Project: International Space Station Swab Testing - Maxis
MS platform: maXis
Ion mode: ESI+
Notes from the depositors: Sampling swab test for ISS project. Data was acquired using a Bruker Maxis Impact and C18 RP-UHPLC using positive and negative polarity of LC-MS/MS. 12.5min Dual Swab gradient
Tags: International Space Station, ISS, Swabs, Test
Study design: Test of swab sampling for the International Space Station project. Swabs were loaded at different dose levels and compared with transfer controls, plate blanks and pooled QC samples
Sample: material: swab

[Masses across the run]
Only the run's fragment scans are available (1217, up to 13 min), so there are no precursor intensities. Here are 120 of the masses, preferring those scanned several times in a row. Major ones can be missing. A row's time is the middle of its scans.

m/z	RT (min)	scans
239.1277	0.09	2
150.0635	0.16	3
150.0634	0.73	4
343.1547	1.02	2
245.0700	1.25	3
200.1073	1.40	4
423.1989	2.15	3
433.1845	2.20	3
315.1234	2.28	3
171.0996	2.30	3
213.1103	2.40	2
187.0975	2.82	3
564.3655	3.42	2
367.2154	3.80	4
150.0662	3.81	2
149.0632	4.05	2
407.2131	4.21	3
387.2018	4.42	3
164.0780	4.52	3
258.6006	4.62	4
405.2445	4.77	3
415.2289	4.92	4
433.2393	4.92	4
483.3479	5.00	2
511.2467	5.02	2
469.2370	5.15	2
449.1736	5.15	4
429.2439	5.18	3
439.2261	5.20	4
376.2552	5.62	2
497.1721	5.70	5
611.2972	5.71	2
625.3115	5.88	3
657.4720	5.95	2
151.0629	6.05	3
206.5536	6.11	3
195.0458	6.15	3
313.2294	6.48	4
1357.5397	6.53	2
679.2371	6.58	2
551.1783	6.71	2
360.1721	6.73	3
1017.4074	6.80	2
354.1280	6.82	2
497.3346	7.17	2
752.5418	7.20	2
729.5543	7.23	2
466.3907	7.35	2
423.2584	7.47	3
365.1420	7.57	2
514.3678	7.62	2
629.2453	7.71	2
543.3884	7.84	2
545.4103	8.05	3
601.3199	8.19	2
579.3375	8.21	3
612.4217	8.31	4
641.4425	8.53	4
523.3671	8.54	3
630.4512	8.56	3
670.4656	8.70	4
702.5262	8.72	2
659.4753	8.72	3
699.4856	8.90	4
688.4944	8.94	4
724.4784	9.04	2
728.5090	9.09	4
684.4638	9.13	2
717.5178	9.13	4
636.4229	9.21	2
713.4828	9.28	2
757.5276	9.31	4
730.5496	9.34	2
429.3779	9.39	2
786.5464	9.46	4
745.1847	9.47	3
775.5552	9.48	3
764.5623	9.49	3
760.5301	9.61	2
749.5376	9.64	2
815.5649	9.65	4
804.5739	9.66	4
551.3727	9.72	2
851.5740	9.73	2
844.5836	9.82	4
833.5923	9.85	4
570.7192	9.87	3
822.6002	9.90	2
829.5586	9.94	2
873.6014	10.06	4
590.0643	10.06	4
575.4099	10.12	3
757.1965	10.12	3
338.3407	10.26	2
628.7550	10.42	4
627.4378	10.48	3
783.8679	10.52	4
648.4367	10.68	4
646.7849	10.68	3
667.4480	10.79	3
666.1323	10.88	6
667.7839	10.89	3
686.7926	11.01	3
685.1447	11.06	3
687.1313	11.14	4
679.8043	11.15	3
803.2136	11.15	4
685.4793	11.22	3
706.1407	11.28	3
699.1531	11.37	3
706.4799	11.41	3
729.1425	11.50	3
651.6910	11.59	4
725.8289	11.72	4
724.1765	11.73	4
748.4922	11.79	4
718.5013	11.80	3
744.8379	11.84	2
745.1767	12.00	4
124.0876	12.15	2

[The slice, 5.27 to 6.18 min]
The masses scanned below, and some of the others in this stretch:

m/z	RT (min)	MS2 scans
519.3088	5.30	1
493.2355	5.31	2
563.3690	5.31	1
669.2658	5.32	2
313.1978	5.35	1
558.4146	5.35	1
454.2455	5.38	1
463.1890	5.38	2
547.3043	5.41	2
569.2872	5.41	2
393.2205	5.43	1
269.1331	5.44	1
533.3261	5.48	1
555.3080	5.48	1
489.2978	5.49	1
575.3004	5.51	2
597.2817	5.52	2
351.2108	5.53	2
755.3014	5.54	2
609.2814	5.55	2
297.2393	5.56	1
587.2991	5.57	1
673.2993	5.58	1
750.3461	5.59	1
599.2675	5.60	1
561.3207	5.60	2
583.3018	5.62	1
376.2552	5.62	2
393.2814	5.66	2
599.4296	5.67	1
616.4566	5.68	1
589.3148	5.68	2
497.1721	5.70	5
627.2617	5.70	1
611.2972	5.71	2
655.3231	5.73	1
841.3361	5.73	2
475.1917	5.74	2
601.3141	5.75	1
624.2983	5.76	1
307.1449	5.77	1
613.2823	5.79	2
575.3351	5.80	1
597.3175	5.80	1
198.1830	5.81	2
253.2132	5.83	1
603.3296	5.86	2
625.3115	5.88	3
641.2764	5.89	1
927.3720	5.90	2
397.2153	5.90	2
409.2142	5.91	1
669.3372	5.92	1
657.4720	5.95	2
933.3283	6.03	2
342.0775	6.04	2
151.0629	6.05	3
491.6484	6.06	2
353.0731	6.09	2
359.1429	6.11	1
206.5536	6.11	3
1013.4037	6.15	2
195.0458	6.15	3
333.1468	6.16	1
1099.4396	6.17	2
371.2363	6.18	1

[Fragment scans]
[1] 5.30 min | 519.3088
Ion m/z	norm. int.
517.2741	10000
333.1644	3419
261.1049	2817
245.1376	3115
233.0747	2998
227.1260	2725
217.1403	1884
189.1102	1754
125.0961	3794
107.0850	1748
No annotation.

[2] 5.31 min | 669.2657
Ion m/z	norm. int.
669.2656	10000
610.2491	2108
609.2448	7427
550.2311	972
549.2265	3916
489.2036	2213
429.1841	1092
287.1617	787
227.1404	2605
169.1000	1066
Mass differences fit C2H4O2 to 609.2448, C6H12O6 to 489.2036.

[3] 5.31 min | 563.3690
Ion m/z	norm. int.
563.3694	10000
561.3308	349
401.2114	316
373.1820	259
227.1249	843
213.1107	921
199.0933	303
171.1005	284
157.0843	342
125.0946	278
No annotation.

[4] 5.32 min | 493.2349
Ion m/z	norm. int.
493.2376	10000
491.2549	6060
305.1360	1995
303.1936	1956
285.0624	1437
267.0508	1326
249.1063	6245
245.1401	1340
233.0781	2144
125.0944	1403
Best ion formula, uncertain: C24H38NaO9+. This scan alone may not settle the call. Confidence 0.53.
Peaks:
- 493.2376 precursor
- 245.1401 C12H21O5+
- 233.0781 C11H14NaO4+
- 125.0944 C6H14NaO+

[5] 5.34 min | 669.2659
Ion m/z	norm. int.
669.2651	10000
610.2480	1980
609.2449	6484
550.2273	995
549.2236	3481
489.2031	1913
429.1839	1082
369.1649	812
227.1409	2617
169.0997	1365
Mass differences fit C2H4O2 to 609.2449, C6H12O6 to 489.2031.

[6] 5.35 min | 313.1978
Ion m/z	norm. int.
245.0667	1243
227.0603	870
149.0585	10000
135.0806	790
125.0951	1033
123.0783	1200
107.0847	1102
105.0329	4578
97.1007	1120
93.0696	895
Best ion formula, uncertain: C17H29O5+. This scan alone may not settle the call. Confidence 0.70.
Peaks:
- 149.0585 C9H9O2+
- 135.0806 C9H11O+
- 125.0951 C8H13O+
- 107.0847 C8H11+
- 105.0329 C7H5O+
- 97.1007 C7H13+
- 93.0696 C7H9+

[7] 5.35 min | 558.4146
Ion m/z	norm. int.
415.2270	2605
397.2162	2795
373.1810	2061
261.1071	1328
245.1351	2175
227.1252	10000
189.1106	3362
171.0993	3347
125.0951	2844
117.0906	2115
Best ion formula, uncertain: C27H60NO10+. Another ion of the same compound would help confirm this. Some main peaks are unassigned, so the spectrum may be mixed.

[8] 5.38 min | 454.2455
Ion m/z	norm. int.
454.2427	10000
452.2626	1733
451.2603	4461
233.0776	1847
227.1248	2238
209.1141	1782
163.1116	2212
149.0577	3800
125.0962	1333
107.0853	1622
Not annotated.

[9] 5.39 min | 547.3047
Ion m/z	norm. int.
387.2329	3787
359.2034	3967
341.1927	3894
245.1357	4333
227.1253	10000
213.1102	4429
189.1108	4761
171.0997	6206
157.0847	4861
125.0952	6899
Best ion formula, uncertain: C27H47O11+.

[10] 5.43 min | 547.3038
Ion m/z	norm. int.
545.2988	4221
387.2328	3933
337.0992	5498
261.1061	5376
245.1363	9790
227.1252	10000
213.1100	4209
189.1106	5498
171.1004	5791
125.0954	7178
Unassigned.

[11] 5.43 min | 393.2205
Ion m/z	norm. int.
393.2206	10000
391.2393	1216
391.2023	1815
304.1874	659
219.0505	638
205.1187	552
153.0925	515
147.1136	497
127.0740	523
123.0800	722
No annotation.

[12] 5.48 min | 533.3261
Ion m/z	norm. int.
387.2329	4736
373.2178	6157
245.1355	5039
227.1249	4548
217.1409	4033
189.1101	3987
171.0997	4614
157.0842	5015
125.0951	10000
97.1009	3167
Fragments with one fitting formula: 97.1009 C7H13+.

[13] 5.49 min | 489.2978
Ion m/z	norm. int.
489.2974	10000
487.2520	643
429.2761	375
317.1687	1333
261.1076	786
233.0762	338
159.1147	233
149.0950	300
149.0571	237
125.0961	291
Mass differences fit C2H4O2 to 429.2761.

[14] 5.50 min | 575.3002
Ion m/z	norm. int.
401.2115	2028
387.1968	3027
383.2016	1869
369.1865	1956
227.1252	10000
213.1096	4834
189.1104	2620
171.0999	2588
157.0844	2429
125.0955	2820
Best ion formula, uncertain: C28H47O12+. This scan alone may not settle the call. Some main peaks are unassigned, so the spectrum may be mixed.

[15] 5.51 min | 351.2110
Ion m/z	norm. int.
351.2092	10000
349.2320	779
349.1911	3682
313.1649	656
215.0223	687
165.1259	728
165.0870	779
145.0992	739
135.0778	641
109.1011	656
Unknown.

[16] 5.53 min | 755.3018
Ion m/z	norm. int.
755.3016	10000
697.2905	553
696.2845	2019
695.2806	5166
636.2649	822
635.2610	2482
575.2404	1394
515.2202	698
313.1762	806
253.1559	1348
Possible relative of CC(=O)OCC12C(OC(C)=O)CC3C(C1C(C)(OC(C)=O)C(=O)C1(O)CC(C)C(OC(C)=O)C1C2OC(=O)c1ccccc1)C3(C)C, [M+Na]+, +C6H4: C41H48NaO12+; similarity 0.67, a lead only. Mass differences fit C2H4O2 to 695.2806, C6H12O6 to 575.2404.

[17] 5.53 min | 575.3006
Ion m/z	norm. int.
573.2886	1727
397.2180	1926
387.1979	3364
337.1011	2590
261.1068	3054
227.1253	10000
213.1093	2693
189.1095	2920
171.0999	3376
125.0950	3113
Best ion formula, uncertain: C28H47O12+. This scan alone may not settle the call. Some main peaks are unassigned, so the spectrum may be mixed.

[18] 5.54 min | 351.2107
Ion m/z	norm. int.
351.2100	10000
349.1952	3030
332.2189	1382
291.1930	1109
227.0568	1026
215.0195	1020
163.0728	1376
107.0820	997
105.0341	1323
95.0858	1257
Mass differences fit C2H4O2 to 291.1930.

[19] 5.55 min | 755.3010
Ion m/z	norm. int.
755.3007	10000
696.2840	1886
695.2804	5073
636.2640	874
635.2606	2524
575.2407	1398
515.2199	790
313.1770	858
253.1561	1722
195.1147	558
Mass differences fit C2H4O2 to 695.2804, C6H12O6 to 575.2407.

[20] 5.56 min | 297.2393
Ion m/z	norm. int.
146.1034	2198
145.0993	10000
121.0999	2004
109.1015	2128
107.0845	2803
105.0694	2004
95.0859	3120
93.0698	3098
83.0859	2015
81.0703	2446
Best ion formula, uncertain: C18H33O3+. This scan alone may not settle the call. Confidence 0.61.
Peaks:
- 121.0999 C9H13+
- 109.1015 C8H13+
- 107.0845 C8H11+
- 105.0694 C8H9+
- 95.0859 C7H11+
- 93.0698 C7H9+
- 83.0859 C6H11+
- 81.0703 C6H9+

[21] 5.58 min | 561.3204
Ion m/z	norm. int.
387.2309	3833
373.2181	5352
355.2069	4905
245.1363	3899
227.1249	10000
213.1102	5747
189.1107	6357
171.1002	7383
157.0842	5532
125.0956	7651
Best ion formula, uncertain: C28H49O11+.

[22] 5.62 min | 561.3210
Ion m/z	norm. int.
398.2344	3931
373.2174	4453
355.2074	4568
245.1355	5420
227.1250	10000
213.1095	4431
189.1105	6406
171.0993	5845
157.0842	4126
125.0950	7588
Best ion formula, uncertain: C28H49O11+. This scan alone may not settle the call.

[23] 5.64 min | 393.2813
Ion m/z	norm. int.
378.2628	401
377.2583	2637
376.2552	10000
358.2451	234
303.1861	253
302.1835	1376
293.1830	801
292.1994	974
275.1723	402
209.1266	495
Mass differences fit NH3 to 376.2552.

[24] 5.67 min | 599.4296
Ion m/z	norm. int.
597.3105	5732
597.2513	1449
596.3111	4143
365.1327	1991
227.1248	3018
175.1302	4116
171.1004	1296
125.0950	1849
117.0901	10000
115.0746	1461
Best ion formula, uncertain: C30H63O11+. This scan alone may not settle the call.

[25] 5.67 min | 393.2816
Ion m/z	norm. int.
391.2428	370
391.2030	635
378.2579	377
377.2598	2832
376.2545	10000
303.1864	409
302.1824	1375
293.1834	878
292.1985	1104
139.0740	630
Formula candidates: C19H41N2O4S+, score 0.13. Mass differences fit NH3 to 376.2545.

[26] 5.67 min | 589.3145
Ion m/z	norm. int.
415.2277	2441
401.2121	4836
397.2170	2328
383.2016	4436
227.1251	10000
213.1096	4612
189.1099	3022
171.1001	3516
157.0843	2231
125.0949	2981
Unassigned.

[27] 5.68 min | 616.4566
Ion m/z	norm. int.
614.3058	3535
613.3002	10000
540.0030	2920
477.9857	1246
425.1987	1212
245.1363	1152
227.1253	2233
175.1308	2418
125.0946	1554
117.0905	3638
Best ion formula, uncertain: C30H66NO11+. Another ion of the same compound would help confirm this. Some main peaks are unassigned, so the spectrum may be mixed.

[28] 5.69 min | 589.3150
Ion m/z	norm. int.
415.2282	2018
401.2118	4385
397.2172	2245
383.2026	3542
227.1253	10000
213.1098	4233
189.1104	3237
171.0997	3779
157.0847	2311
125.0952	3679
Best ion formula, uncertain: C29H49O12+. This scan alone may not settle the call. Some main peaks are unassigned, so the spectrum may be mixed.

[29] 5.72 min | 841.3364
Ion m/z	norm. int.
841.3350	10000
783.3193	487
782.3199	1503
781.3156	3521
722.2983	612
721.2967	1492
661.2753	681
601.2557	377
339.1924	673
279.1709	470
Mass differences fit C2H4O2 to 781.3156, C6H12O6 to 661.2753.

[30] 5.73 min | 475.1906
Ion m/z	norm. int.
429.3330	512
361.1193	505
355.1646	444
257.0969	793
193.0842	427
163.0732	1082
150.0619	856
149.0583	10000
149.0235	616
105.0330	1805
Best ion formula, uncertain: C25H31O9+. Another ion of the same compound would help confirm this. Confidence 0.72.
Peaks:
- 257.0969 C19H13O+
- 149.0583 C9H9O2+
- 149.0235 C8H5O3+
- 105.0330 C7H5O+

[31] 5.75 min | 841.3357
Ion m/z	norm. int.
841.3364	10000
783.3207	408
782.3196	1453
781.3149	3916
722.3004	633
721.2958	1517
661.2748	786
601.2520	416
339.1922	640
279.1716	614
Mass differences fit C2H4O2 to 781.3149, C6H12O6 to 661.2748.

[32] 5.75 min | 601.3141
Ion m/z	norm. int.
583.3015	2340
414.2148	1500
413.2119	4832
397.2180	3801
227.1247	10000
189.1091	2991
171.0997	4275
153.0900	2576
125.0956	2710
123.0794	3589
Mass differences fit H2O to 583.3015.

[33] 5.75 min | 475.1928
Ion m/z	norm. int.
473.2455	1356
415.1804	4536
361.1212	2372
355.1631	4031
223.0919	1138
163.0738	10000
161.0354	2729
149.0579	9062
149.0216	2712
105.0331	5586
Best ion formula, uncertain: C25H31O9+. Another ion of the same compound would help confirm this.

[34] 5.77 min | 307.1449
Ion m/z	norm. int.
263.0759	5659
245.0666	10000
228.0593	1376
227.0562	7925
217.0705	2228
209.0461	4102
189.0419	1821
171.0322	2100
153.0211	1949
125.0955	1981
Probably not a sample metabolite as such: calcium adduct ion, CaC12H29NO3S+. Confidence 0.56.

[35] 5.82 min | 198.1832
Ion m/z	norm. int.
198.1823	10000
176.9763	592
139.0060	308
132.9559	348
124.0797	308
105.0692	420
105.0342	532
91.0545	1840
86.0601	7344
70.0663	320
Formula candidates: C12H24NO+, score 0.31. Fragments with one fitting formula: 86.0601 C4H8NO+.

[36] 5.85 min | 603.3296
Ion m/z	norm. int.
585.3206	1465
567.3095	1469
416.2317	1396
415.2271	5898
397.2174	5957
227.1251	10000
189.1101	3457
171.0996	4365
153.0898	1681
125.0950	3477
Best ion formula, uncertain: C30H49O12+. The selected precursor is its M+2 isotope peak.

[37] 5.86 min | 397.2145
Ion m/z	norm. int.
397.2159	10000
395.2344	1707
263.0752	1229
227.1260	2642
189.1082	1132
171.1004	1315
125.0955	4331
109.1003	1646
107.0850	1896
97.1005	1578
Formula candidates: C20H33N2O4S+, score 0.09. Fragments with one fitting formula: 97.1005 C7H13+.

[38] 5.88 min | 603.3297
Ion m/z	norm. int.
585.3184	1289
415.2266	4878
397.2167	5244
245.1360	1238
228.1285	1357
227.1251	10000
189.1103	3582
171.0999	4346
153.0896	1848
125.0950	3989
Best ion formula, uncertain: C30H49O12+. The selected precursor is its M+2 isotope peak.

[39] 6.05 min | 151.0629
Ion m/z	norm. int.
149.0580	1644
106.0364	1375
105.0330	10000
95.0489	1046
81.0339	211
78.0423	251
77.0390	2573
Formula candidates: C6H7N4O+, score 0.26.

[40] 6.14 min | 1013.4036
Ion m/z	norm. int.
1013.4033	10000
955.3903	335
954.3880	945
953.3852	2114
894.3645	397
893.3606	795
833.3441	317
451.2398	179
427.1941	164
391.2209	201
Mass differences fit C2H4O2 to 953.3852, C6H12O6 to 833.3441.

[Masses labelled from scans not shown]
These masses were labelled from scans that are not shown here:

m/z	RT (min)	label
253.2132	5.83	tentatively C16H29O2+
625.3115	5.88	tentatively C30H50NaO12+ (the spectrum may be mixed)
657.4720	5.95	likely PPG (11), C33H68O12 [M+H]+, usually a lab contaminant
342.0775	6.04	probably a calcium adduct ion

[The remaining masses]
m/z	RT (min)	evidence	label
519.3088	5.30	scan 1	not assigned
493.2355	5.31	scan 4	tentatively C24H38NaO9+
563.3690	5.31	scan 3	not assigned
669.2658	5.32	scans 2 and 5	not assigned
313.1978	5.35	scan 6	tentatively C17H29O5+
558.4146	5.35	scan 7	tentatively C27H60NO10+ (the spectrum may be mixed)
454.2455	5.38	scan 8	not assigned
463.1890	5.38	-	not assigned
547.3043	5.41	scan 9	tentatively C27H47O11+
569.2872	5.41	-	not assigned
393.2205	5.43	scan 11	not assigned
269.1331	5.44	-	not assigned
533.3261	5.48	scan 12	not assigned
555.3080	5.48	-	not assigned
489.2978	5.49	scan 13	not assigned
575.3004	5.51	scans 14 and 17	tentatively C28H47O12+ (the spectrum may be mixed)
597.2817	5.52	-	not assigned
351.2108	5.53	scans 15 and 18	not assigned
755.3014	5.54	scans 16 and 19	not assigned
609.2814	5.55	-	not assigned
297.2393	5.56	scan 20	tentatively C18H33O3+
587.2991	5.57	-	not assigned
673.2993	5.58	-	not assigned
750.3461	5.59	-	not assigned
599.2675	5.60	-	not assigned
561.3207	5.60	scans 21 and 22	tentatively C28H49O11+
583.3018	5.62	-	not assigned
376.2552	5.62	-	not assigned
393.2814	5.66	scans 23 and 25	not assigned
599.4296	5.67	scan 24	tentatively C30H63O11+
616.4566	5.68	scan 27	tentatively C30H66NO11+ (the spectrum may be mixed)
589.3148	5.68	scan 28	tentatively C29H49O12+ (the spectrum may be mixed)
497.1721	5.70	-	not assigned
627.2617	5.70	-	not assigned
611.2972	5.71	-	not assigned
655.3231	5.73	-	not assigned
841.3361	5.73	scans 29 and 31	not assigned
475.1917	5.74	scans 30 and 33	tentatively C25H31O9+
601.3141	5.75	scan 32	not assigned
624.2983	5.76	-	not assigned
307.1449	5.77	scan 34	probably a calcium adduct ion
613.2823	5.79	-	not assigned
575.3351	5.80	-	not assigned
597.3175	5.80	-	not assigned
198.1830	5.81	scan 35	not assigned
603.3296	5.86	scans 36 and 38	perhaps an isotope peak of C30H49O12+
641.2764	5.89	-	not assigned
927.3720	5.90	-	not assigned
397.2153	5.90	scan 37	not assigned
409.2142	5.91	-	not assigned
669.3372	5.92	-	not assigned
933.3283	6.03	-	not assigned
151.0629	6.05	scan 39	not assigned
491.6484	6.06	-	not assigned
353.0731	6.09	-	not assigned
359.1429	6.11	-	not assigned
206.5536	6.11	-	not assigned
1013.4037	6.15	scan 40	not assigned
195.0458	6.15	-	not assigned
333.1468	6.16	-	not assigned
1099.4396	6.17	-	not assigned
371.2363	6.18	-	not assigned